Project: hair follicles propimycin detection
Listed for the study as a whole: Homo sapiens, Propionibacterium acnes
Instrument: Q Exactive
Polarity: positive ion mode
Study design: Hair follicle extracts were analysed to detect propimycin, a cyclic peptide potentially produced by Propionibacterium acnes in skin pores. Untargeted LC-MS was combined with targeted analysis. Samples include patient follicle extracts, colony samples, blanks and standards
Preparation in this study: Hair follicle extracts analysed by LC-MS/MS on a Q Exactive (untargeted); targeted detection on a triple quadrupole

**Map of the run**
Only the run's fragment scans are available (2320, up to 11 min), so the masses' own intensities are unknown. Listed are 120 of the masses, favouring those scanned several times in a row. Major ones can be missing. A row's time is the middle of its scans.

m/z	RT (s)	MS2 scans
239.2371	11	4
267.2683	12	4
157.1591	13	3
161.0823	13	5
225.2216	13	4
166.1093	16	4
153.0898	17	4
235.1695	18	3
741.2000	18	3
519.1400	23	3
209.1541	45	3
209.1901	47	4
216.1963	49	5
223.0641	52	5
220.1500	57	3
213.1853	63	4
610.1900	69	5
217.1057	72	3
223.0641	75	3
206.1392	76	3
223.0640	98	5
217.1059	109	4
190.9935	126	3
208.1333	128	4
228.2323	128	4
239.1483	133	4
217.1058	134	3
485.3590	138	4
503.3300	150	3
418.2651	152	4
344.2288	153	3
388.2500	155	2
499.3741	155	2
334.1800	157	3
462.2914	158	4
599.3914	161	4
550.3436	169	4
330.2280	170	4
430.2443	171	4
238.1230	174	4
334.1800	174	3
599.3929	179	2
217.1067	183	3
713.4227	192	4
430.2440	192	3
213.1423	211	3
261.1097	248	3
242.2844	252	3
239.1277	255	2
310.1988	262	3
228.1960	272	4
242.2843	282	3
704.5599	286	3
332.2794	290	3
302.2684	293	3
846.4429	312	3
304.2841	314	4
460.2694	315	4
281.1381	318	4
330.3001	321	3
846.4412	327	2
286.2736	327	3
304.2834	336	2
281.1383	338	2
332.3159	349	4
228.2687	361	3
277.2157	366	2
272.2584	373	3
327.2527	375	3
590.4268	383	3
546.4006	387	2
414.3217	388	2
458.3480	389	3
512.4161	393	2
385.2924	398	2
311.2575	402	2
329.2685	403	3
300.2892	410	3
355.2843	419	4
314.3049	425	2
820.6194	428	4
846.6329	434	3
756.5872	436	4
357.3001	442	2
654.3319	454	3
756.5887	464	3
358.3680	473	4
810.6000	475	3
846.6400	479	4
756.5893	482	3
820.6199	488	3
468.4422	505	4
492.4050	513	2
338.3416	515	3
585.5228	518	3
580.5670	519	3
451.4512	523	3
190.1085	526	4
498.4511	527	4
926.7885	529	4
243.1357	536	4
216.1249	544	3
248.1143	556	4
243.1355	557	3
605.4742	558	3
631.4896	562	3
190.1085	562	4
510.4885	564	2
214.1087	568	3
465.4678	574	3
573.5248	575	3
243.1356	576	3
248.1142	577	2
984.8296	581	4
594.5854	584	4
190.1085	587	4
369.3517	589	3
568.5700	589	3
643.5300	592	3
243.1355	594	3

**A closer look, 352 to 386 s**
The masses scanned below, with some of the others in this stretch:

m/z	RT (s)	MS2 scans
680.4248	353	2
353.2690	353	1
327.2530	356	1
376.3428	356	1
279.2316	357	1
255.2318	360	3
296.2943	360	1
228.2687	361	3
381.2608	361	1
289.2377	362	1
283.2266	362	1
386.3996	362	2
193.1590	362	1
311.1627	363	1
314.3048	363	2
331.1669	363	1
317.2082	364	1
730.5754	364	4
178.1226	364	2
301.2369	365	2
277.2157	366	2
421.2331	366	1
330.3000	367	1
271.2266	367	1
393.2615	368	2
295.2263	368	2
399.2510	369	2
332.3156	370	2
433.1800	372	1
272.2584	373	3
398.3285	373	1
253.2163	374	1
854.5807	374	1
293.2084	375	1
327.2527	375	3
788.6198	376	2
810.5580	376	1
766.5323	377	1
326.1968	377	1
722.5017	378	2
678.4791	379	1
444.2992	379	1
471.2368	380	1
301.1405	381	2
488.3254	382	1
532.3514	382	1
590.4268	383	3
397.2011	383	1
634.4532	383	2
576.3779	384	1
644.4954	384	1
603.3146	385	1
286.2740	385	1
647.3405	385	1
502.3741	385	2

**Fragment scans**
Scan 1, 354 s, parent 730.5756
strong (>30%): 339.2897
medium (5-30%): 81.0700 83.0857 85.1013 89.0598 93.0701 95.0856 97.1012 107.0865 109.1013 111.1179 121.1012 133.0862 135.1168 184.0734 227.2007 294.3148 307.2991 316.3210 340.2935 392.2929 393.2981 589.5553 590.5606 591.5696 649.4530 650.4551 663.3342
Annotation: Ion formula C41H81NO7P+; adduct and structure open. Estimated probability 1.00. Likely class: Glycerophospholipids.
Peak assignments: 591.5696: C39H75O3+ (C2H6NO4P lost) | 589.5553: C39H73O3+ (C2H8NO4P lost) | 339.2897: C21H39O3+ | 316.3210: C19H42NO2+ | 307.2991: C21H39O+ | 294.3148: C20H40N+ | 227.2007: C14H27O2+ | 184.0734: C5H15NO4P+ | 135.1168: C10H15+ | 121.1012: C9H13+ | 111.1179: C8H15+ | 109.1013: C8H13+ | 107.0865: C8H11+ | 97.1012: C7H13+ | 95.0856: C7H11+ | 93.0701: C7H9+ | 85.1013: C6H13+ | 83.0857: C6H11+ | 81.0700: C6H9+

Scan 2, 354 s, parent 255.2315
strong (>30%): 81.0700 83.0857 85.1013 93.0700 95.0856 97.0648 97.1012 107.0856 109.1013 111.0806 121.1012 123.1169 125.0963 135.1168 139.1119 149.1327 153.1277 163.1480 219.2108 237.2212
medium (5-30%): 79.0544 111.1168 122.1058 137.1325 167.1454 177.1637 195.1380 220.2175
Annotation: Ion formula C16H31O2+; adduct and structure open. Estimated probability 1.00. Likely class: Fatty Acyls.
Peak assignments: 237.2212: C16H29O+ (H2O lost) | 219.2108: C16H27+ (2 H2O lost) | 177.1637: C13H21+ | 153.1277: C10H17O+ (C6H14O lost) | 139.1119: C9H15O+ (C7H16O lost) | 137.1325: C10H17+ (C6H14O2 lost) | 135.1168: C10H15+ | 125.0963: C8H13O+ (C8H18O lost) | 123.1169: C9H15+ (C7H16O2 lost) | 121.1012: C9H13+ | 111.1168: C8H15+ (C8H16O2 lost) | 111.0806: C7H11O+ (C9H20O lost) | 109.1013: C8H13+ (C8H18O2 lost) | 107.0856: C8H11+ | 97.1012: C7H13+ (C9H18O2 lost) | 97.0648: C6H9O+ (C10H22O lost) | 95.0856: C7H11+ (C9H20O2 lost) | 93.0700: C7H9+ | 85.1013: C6H13+ (C10H18O2 lost) | 83.0857: C6H11+ (C10H20O2 lost) | 81.0700: C6H9+ (C10H22O2 lost) | 79.0544: C6H7+

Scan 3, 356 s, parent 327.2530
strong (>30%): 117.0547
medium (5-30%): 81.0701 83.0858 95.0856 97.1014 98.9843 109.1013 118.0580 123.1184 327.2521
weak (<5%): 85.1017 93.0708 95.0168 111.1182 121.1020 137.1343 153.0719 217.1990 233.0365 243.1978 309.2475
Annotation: Ion formula C19H35O4+; adduct and structure open. Estimated probability 0.98.
Peak assignments: 327.2521: C19H35O4+ (precursor) | 117.0547: C5H9O3+ | 109.1013: C8H13+ | 97.1014: C7H13+ | 95.0856: C7H11+ | 83.0858: C6H11+ | 81.0701: C6H9+

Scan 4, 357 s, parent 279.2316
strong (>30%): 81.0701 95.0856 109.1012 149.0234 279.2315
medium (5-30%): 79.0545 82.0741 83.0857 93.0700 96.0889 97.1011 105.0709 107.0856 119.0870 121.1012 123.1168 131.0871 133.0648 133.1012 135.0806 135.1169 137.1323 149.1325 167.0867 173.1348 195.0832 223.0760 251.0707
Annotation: Probably FA 18:3, C18H30O2, as [M+H]+. Estimated probability 0.80.
Peak assignments: 279.2315: C18H31O2+ (precursor) | 149.1325: C11H17+ (C7H14O2 lost) | 137.1323: C10H17+ (C8H14O2 lost) | 135.1169: C10H15+ (C8H16O2 lost) | 135.0806: C9H11O+ (C9H20O lost) | 133.1012: C10H13+ (C8H18O2 lost) | 133.0648: C9H9O+ | 123.1168: C9H15+ (C9H16O2 lost) | 121.1012: C9H13+ (C9H18O2 lost) | 109.1012: C8H13+ (C10H18O2 lost) | 107.0856: C8H11+ (C10H20O2 lost) | 105.0709: C8H9+ (C10H22O2 lost) | 97.1011: C7H13+ (C11H18O2 lost) | 95.0856: C7H11+ (C11H20O2 lost) | 93.0700: C7H9+ (C11H22O2 lost) | 83.0857: C6H11+ (C12H20O2 lost) | 81.0701: C6H9+ (C12H22O2 lost) | 79.0545: C6H7+

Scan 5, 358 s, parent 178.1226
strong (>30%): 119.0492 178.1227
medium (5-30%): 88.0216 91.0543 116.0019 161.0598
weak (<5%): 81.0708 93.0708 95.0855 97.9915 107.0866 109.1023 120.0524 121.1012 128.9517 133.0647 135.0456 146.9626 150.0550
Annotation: Ion formula C11H16NO+; adduct and structure open. Estimated probability 1.00.
Peak assignments: 178.1227: C11H16NO+ (precursor) | 133.0647: C9H9O+ (C2H7N lost) | 121.1012: C9H13+ (C2H3NO lost) | 119.0492: C8H7O+ (C3H9N lost) | 95.0855: C7H11+ (C4H5NO lost) | 91.0543: C7H7+ (C4H9NO lost) | 81.0708: C6H9+ (C5H7NO lost)

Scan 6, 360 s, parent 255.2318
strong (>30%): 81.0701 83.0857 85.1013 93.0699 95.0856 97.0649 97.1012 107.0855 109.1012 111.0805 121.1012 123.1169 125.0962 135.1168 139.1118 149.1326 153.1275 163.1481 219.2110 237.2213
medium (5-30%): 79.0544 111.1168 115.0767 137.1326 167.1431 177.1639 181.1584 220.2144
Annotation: Ion formula C16H31O2+; adduct and structure open. Estimated probability 1.00. Likely class: Fatty Acyls.
Peak assignments: 237.2213: C16H29O+ (H2O lost) | 219.2110: C16H27+ (2 H2O lost) | 181.1584: C12H21O+ (C4H10O lost) | 177.1639: C13H21+ | 167.1431: C11H19O+ (C5H12O lost) | 153.1275: C10H17O+ (C6H14O lost) | 139.1118: C9H15O+ (C7H16O lost) | 137.1326: C10H17+ (C6H14O2 lost) | 135.1168: C10H15+ | 125.0962: C8H13O+ (C8H18O lost) | 123.1169: C9H15+ (C7H16O2 lost) | 121.1012: C9H13+ | 111.1168: C8H15+ (C8H16O2 lost) | 111.0805: C7H11O+ (C9H20O lost) | 109.1012: C8H13+ (C8H18O2 lost) | 107.0855: C8H11+ | 97.1012: C7H13+ (C9H18O2 lost) | 97.0649: C6H9O+ (C10H22O lost) | 95.0856: C7H11+ (C9H20O2 lost) | 93.0699: C7H9+ | 85.1013: C6H13+ (C10H18O2 lost) | 83.0857: C6H11+ (C10H20O2 lost) | 81.0701: C6H9+ (C10H22O2 lost) | 79.0544: C6H7+

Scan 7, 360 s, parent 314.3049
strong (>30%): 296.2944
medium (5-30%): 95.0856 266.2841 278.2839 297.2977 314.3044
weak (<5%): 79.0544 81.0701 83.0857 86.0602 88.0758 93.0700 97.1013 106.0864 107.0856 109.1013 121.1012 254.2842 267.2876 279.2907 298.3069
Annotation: C19H40NO2+; most likely C19H39NO2 as [M+H]+. No structure assigned. Estimated probability 0.95.
Peak assignments: 314.3044: C19H40NO2+ (precursor) | 296.2944: C19H38NO+ (H2O lost) | 278.2839: C19H36N+ (2 H2O lost) | 266.2841: C18H36N+ (CH4O2 lost) | 95.0856: C7H11+ | 83.0857: C6H11+ | 81.0701: C6H9+

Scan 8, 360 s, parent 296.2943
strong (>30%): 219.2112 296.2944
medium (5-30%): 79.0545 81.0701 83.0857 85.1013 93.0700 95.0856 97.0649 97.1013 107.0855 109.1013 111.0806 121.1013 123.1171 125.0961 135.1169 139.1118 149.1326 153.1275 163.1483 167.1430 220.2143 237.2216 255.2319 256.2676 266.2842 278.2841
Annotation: Ion formula probably C19H38NO+. This scan alone may not settle the call. Estimated probability 0.74.
Peak assignments: 296.2944: C19H38NO+ (precursor) | 278.2841: C19H36N+ (H2O lost) | 266.2842: C18H36N+ (CH2O lost) | 237.2216: C16H29O+ (C3H9N lost) | 219.2112: C16H27+ | 167.1430: C11H19O+ (C8H19N lost) | 153.1275: C10H17O+ (C9H21N lost) | 149.1326: C11H17+ | 139.1118: C9H15O+ (C10H23N lost) | 135.1169: C10H15+ | 125.0961: C8H13O+ (C11H25N lost) | 123.1171: C9H15+ (C10H23NO lost) | 121.1013: C9H13+ | 111.0806: C7H11O+ (C12H27N lost) | 109.1013: C8H13+ (C11H25NO lost) | 107.0855: C8H11+ | 97.1013: C7H13+ (C12H25NO lost) | 97.0649: C6H9O+ (C13H29N lost) | 95.0856: C7H11+ | 93.0700: C7H9+ | 85.1013: C6H13+ | 83.0857: C6H11+ | 81.0701: C6H9+ | 79.0545: C6H7+

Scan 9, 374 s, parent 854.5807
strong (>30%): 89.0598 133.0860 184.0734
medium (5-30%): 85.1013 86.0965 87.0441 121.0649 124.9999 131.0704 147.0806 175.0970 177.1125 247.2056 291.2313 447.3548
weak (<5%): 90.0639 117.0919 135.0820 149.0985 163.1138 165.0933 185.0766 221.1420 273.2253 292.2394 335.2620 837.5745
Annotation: By mass alone: 89.0598 C4H9O2+, 87.0441 C4H7O2+, 86.0965 C5H12N+, 85.1013 C6H13+.

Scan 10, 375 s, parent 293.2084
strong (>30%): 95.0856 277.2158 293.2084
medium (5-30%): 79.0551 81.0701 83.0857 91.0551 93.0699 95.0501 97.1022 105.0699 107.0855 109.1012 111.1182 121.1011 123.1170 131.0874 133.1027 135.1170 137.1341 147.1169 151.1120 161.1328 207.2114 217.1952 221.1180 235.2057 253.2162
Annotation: By mass alone: 123.1170 C9H15+, 109.1012 C8H13+, 97.1022 C7H13+, 95.0856 C7H11+, 93.0699 C7H9+, 91.0551 C7H7+, 83.0857 C6H11+, 81.0701 C6H9+, 79.0551 C6H7+.

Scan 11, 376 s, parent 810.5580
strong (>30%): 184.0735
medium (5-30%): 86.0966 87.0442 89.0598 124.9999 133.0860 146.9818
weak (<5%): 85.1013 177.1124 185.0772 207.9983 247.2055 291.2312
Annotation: By mass alone: 89.0598 C4H9O2+, 87.0442 C4H7O2+, 86.0966 C5H12N+.

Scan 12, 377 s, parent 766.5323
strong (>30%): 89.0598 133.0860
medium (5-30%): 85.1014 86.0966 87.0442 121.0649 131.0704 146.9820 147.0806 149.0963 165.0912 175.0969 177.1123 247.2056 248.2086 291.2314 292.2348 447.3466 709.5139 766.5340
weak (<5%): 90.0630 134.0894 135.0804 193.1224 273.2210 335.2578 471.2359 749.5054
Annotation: [M+NH4]+ of C39H72O13; a weak lead is CCCCCCCCCc1ccc(OCCOCCOCCOCCOCCOCCOCCOCCOCCOCCOCCOCCO)cc1 or something close to it. Estimated probability 0.52.
Peak assignments: 766.5340: C39H76NO13+ (precursor) | 749.5054: C39H73O13+ (NH3 lost) | 709.5139: C37H73O12+ (C2H3NO lost) | 335.2578: C21H35O3+ | 291.2314: C19H31O2+ | 247.2056: C17H27O+ | 177.1123: C8H17O4+ | 175.0969: C8H15O4+ | 165.0912: C10H13O2+ | 149.0963: C10H13O+ | 147.0806: C10H11O+ | 133.0860: C6H13O3+ | 131.0704: C6H11O3+ | 121.0649: C8H9O+ | 89.0598: C4H9O2+ | 87.0442: C4H7O2+ | 85.1014: C6H13+
Chance of each structure for C39H72O13 [M+NH4]+: CCCCCCCCCc1ccc(OCCOCCOCCOCCOCCOCCOCCOCCOCCOCCOCCOCCO)cc1: 0.33 | CCCCCCC(C)(C)c1ccc(OCCOCCOCCOCCOCCOCCOCCOCCOCCOCCOCCOCCO)cc1: 0.04 | none of these: 0.63

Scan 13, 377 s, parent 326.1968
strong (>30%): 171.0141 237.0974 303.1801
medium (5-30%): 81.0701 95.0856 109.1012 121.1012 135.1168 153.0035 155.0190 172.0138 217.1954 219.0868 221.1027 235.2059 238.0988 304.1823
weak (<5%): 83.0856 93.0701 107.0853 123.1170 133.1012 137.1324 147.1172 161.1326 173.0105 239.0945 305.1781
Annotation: By mass alone: 135.1168 C10H15+, 121.1012 C9H13+, 109.1012 C8H13+, 95.0856 C7H11+, 81.0701 C6H9+.

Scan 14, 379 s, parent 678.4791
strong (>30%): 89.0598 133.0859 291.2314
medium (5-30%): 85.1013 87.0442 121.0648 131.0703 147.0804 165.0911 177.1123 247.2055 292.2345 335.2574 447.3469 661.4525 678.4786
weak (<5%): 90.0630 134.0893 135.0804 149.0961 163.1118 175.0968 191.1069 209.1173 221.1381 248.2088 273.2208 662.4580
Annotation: [M+NH4]+ of C35H64O11; a weak lead is CCCCCCCCCc1ccc(OCCOCCOCCOCCOCCOCCOCCOCCOCCOCCO)cc1 or something close to it. Estimated probability 0.52. Likely class: Phenol ethers.
Peak assignments: 678.4786: C35H68NO11+ (precursor) | 661.4525: C35H65O11+ (NH3 lost) | 335.2574: C21H35O3+ | 291.2314: C19H31O2+ | 247.2055: C17H27O+ | 177.1123: C8H17O4+ | 175.0968: C8H15O4+ | 165.0911: C10H13O2+ | 149.0961: C10H13O+ | 147.0804: C10H11O+ | 133.0859: C6H13O3+ | 131.0703: C6H11O3+ | 121.0648: C8H9O+ | 89.0598: C4H9O2+ | 87.0442: C4H7O2+ | 85.1013: C6H13+
Chance of each structure for C35H64O11 [M+NH4]+: CCCCCCCCCc1ccc(OCCOCCOCCOCCOCCOCCOCCOCCOCCOCCO)cc1: 0.18 | CCCCCCC(C)(C)c1ccc(OCCOCCOCCOCCOCCOCCOCCOCCOCCOCCO)cc1: 0.14 | CC(C)CC(C)CC(C)c1ccc(OCCOCCOCCOCCOCCOCCOCCOCCOCCOCCO)cc1: 0.06 | none of these: 0.62

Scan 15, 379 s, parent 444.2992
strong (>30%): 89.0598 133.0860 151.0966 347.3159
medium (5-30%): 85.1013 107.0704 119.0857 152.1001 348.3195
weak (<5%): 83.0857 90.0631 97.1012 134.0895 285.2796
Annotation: Likely 2-[2-(2-tetradecoxyethoxy)ethoxy]ethyl hydrogen sulfate, CCCCCCCCCCCCCCOCCOCCOCCOS(=O)(=O)O or a close isomer (C20H42O7S, [M+NH4]+). Estimated probability 0.72. Likely class: Organic sulfuric acids and derivatives.
Peak assignments: 347.3159: C20H43O4+ (H3NO3S lost) | 151.0966: C6H15O4+ | 133.0860: C6H13O3+ | 119.0857: C9H11+ | 107.0704: C4H11O3+ | 89.0598: C4H9O2+ | 85.1013: C6H13+

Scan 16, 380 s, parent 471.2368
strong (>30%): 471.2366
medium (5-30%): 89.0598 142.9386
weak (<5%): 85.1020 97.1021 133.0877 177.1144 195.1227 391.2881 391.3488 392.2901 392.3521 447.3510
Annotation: Comes out with scan 15, and together they fit one molecule, C20H42O7S, as [M+NH4]+ there and [M+2Na-H]+ here. Going by this scan only: By mass alone: 89.0598 C4H9O2+, 85.1020 C6H13+.

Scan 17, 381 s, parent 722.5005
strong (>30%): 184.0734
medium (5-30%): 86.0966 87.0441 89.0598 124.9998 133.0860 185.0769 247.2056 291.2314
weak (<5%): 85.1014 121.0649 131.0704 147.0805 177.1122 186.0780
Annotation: By mass alone: 89.0598 C4H9O2+, 87.0441 C4H7O2+, 86.0966 C5H12N+.

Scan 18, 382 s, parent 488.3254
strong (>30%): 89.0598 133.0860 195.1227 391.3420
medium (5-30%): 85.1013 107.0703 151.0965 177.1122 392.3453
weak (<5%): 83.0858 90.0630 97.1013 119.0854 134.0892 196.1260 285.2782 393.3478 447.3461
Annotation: Likely CCCCCCCCCCCCCCOCCOCCOCCOCCOS(=O)(=O)O or a close isomer (C22H46O8S, [M+NH4]+). Estimated probability 0.74. Likely class: Organic sulfuric acids and derivatives.
Peak assignments: 391.3420: C22H47O5+ (H3NO3S lost) | 195.1227: C8H19O5+ | 177.1122: C8H17O4+ | 151.0965: C6H15O4+ | 133.0860: C6H13O3+ | 107.0703: C4H11O3+ | 89.0598: C4H9O2+ | 85.1013: C6H13+

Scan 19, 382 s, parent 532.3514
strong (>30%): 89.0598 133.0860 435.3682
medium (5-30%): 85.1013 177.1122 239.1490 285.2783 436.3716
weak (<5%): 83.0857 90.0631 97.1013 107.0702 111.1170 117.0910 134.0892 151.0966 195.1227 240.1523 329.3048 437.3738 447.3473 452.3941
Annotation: [M+NH4]+ of C24H50O9S; a weak lead is CCCCCCCCCCCCCCOCCOCCOCCOCCOCCOS(=O)(=O)O or something close to it. Estimated probability 0.59. Likely class: Organic sulfuric acids and derivatives.
Peak assignments: 435.3682: C24H51O6+ (H3NO3S lost) | 285.2783: C18H37O2+ | 239.1490: C10H23O6+ | 177.1122: C8H17O4+ | 151.0966: C6H15O4+ | 133.0860: C6H13O3+ | 97.1013: C7H13+ | 89.0598: C4H9O2+ | 85.1013: C6H13+

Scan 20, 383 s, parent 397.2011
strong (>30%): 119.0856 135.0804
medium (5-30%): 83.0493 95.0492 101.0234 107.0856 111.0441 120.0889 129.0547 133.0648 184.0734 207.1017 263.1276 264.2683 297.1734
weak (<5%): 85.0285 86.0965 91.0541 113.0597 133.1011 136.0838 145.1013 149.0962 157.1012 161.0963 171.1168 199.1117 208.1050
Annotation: C24H29O5+; most likely C24H28O5 as [M+H]+. No structure assigned. Estimated probability 0.71.
Peak assignments: 263.1276: C15H19O4+ (C9H10O lost) | 207.1017: C12H15O3+ (C12H14O2 lost) | 145.1013: C11H13+ | 135.0804: C9H11O+ | 133.0648: C9H9O+ | 129.0547: C6H9O3+ | 119.0856: C9H11+ | 111.0441: C6H7O2+ | 107.0856: C8H11+ | 101.0234: C4H5O3+ | 95.0492: C6H7O+ | 85.0285: C4H5O2+ | 83.0493: C5H7O+

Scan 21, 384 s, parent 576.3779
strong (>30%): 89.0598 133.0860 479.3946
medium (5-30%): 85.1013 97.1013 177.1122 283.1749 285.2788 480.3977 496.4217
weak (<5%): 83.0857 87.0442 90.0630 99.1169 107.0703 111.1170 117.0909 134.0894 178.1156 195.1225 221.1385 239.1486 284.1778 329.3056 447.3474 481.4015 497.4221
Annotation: [M+NH4]+ of C26H54O10S; a weak lead is CCCCCCCCCCCCCCOCCOCCOCCOCCOCCOCCOS(=O)(=O)O or something close to it. Estimated probability 0.54. Likely class: Organic sulfuric acids and derivatives.
Peak assignments: 479.3946: C26H55O7+ (H3NO3S lost) | 285.2788: C18H37O2+ | 283.1749: C12H27O7+ | 177.1122: C8H17O4+ | 133.0860: C6H13O3+ | 97.1013: C7H13+ | 89.0598: C4H9O2+ | 85.1013: C6H13+

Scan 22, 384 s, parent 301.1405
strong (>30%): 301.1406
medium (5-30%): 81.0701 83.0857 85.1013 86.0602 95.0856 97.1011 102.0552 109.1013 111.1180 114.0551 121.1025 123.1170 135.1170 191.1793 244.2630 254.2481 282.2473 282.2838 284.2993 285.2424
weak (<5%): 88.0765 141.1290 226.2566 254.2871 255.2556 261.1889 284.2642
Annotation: Ion formula probably C16H22NaO4+. This scan alone may not settle the call.

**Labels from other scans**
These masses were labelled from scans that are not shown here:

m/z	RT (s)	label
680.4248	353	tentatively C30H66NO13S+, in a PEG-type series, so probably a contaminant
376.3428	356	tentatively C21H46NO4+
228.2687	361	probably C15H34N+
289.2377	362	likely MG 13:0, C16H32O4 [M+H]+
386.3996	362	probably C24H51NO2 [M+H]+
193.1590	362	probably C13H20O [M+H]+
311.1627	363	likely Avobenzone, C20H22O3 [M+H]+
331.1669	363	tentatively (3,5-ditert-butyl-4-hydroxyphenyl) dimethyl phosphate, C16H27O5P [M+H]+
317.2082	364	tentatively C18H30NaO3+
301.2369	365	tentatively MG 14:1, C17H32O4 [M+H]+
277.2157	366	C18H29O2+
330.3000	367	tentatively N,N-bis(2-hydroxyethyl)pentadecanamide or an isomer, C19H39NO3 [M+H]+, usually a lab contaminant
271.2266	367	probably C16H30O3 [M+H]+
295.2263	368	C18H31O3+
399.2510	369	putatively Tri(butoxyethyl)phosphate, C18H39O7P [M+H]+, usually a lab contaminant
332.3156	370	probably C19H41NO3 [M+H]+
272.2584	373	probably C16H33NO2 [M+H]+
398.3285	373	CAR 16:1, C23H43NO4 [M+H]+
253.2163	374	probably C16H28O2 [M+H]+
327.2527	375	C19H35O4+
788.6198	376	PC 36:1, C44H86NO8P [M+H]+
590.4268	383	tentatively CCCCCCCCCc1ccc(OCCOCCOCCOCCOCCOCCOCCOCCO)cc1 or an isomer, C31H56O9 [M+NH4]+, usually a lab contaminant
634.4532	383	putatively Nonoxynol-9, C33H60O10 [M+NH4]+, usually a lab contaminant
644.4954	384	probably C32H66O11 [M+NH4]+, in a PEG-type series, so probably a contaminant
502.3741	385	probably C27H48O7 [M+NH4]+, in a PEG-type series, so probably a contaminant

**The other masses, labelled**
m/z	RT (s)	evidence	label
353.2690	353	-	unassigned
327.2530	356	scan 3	C19H35O4+
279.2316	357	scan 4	likely FA 18:3, C18H30O2 [M+H]+
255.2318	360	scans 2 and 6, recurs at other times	C16H31O2+ (perhaps background, or a peak's tail)
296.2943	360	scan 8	tentatively C19H38NO+
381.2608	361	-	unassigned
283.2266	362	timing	probably [M+H-H2O]+ of the molecule that gives 301.2369 (tentatively MG 14:1)
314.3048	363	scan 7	probably C19H39NO2 [M+H]+
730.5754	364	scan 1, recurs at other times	C41H81NO7P+ (perhaps background, or a peak's tail)
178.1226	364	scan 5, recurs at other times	C11H16NO+ (perhaps background, or a peak's tail)
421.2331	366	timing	probably [M+Na]+ of the molecule that gives 399.2510 (putatively Tri(butoxyethyl)phosphate), usually a lab contaminant
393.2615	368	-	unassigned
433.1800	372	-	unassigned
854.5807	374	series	probably an ethoxylated polymer, one of a series with steps of C2H4O
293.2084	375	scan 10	unassigned
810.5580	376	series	probably an ethoxylated polymer, one of a series with steps of C2H4O
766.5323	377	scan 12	tentatively CCCCCCCCCc1ccc(OCCOCCOCCOCCOCCOCCOCCOCCOCCOCCOCCOCCO)cc1 or an isomer, C39H72O13 [M+NH4]+, usually a lab contaminant
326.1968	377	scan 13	unassigned
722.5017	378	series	probably an ethoxylated polymer, one of a series with steps of C2H4O
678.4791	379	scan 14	tentatively CCCCCCCCCc1ccc(OCCOCCOCCOCCOCCOCCOCCOCCOCCOCCO)cc1 or an isomer, C35H64O11 [M+NH4]+, usually a lab contaminant
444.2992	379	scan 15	likely 2-[2-(2-tetradecoxyethoxy)ethoxy]ethyl hydrogen sulfate or an isomer, C20H42O7S [M+NH4]+, usually a lab contaminant
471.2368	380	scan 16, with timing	probably [M+2Na-H]+ of the molecule that gives 444.2992 (C20H42O7S), usually a lab contaminant
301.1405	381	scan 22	tentatively C16H22NaO4+
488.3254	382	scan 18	likely CCCCCCCCCCCCCCOCCOCCOCCOCCOS(=O)(=O)O or an isomer, C22H46O8S [M+NH4]+, usually a lab contaminant
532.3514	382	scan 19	tentatively CCCCCCCCCCCCCCOCCOCCOCCOCCOCCOS(=O)(=O)O or an isomer, C24H50O9S [M+NH4]+, usually a lab contaminant
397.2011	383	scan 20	probably C24H28O5 [M+H]+
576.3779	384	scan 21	tentatively CCCCCCCCCCCCCCOCCOCCOCCOCCOCCOCCOS(=O)(=O)O or an isomer, C26H54O10S [M+NH4]+, usually a lab contaminant
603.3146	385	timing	probably [M+2Na-H]+ of the molecule that gives 576.3779 (tentatively CCCCCCCCCCCCCCOCCOCCOCCOCCOCCOCCOS(=O)(=O)O or an isomer), usually a lab contaminant
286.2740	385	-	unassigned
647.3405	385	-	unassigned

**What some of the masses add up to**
- At 365 s, 2 masses probably come from one molecule, tentatively MG 14:1 (C17H32O4): 301.2369 [M+H]+ and 283.2266 [M+H-H2O]+.
- At 369 s, 2 masses probably come from one molecule, putatively Tri(butoxyethyl)phosphate (C18H39O7P), usually a lab contaminant: 399.2510 [M+H]+ and 421.2331 [M+Na]+.
- At 379 s, 2 masses probably come from one molecule, likely 2-[2-(2-tetradecoxyethoxy)ethoxy]ethyl hydrogen sulfate or an isomer (C20H42O7S), usually a lab contaminant: 444.2992 [M+NH4]+ and 471.2368 [M+2Na-H]+.
- At 384 s, 2 masses probably come from one molecule, tentatively CCCCCCCCCCCCCCOCCOCCOCCOCCOCCOCCOS(=O)(=O)O or an isomer (C26H54O10S), usually a lab contaminant: 576.3779 [M+NH4]+ and 603.3146 [M+2Na-H]+.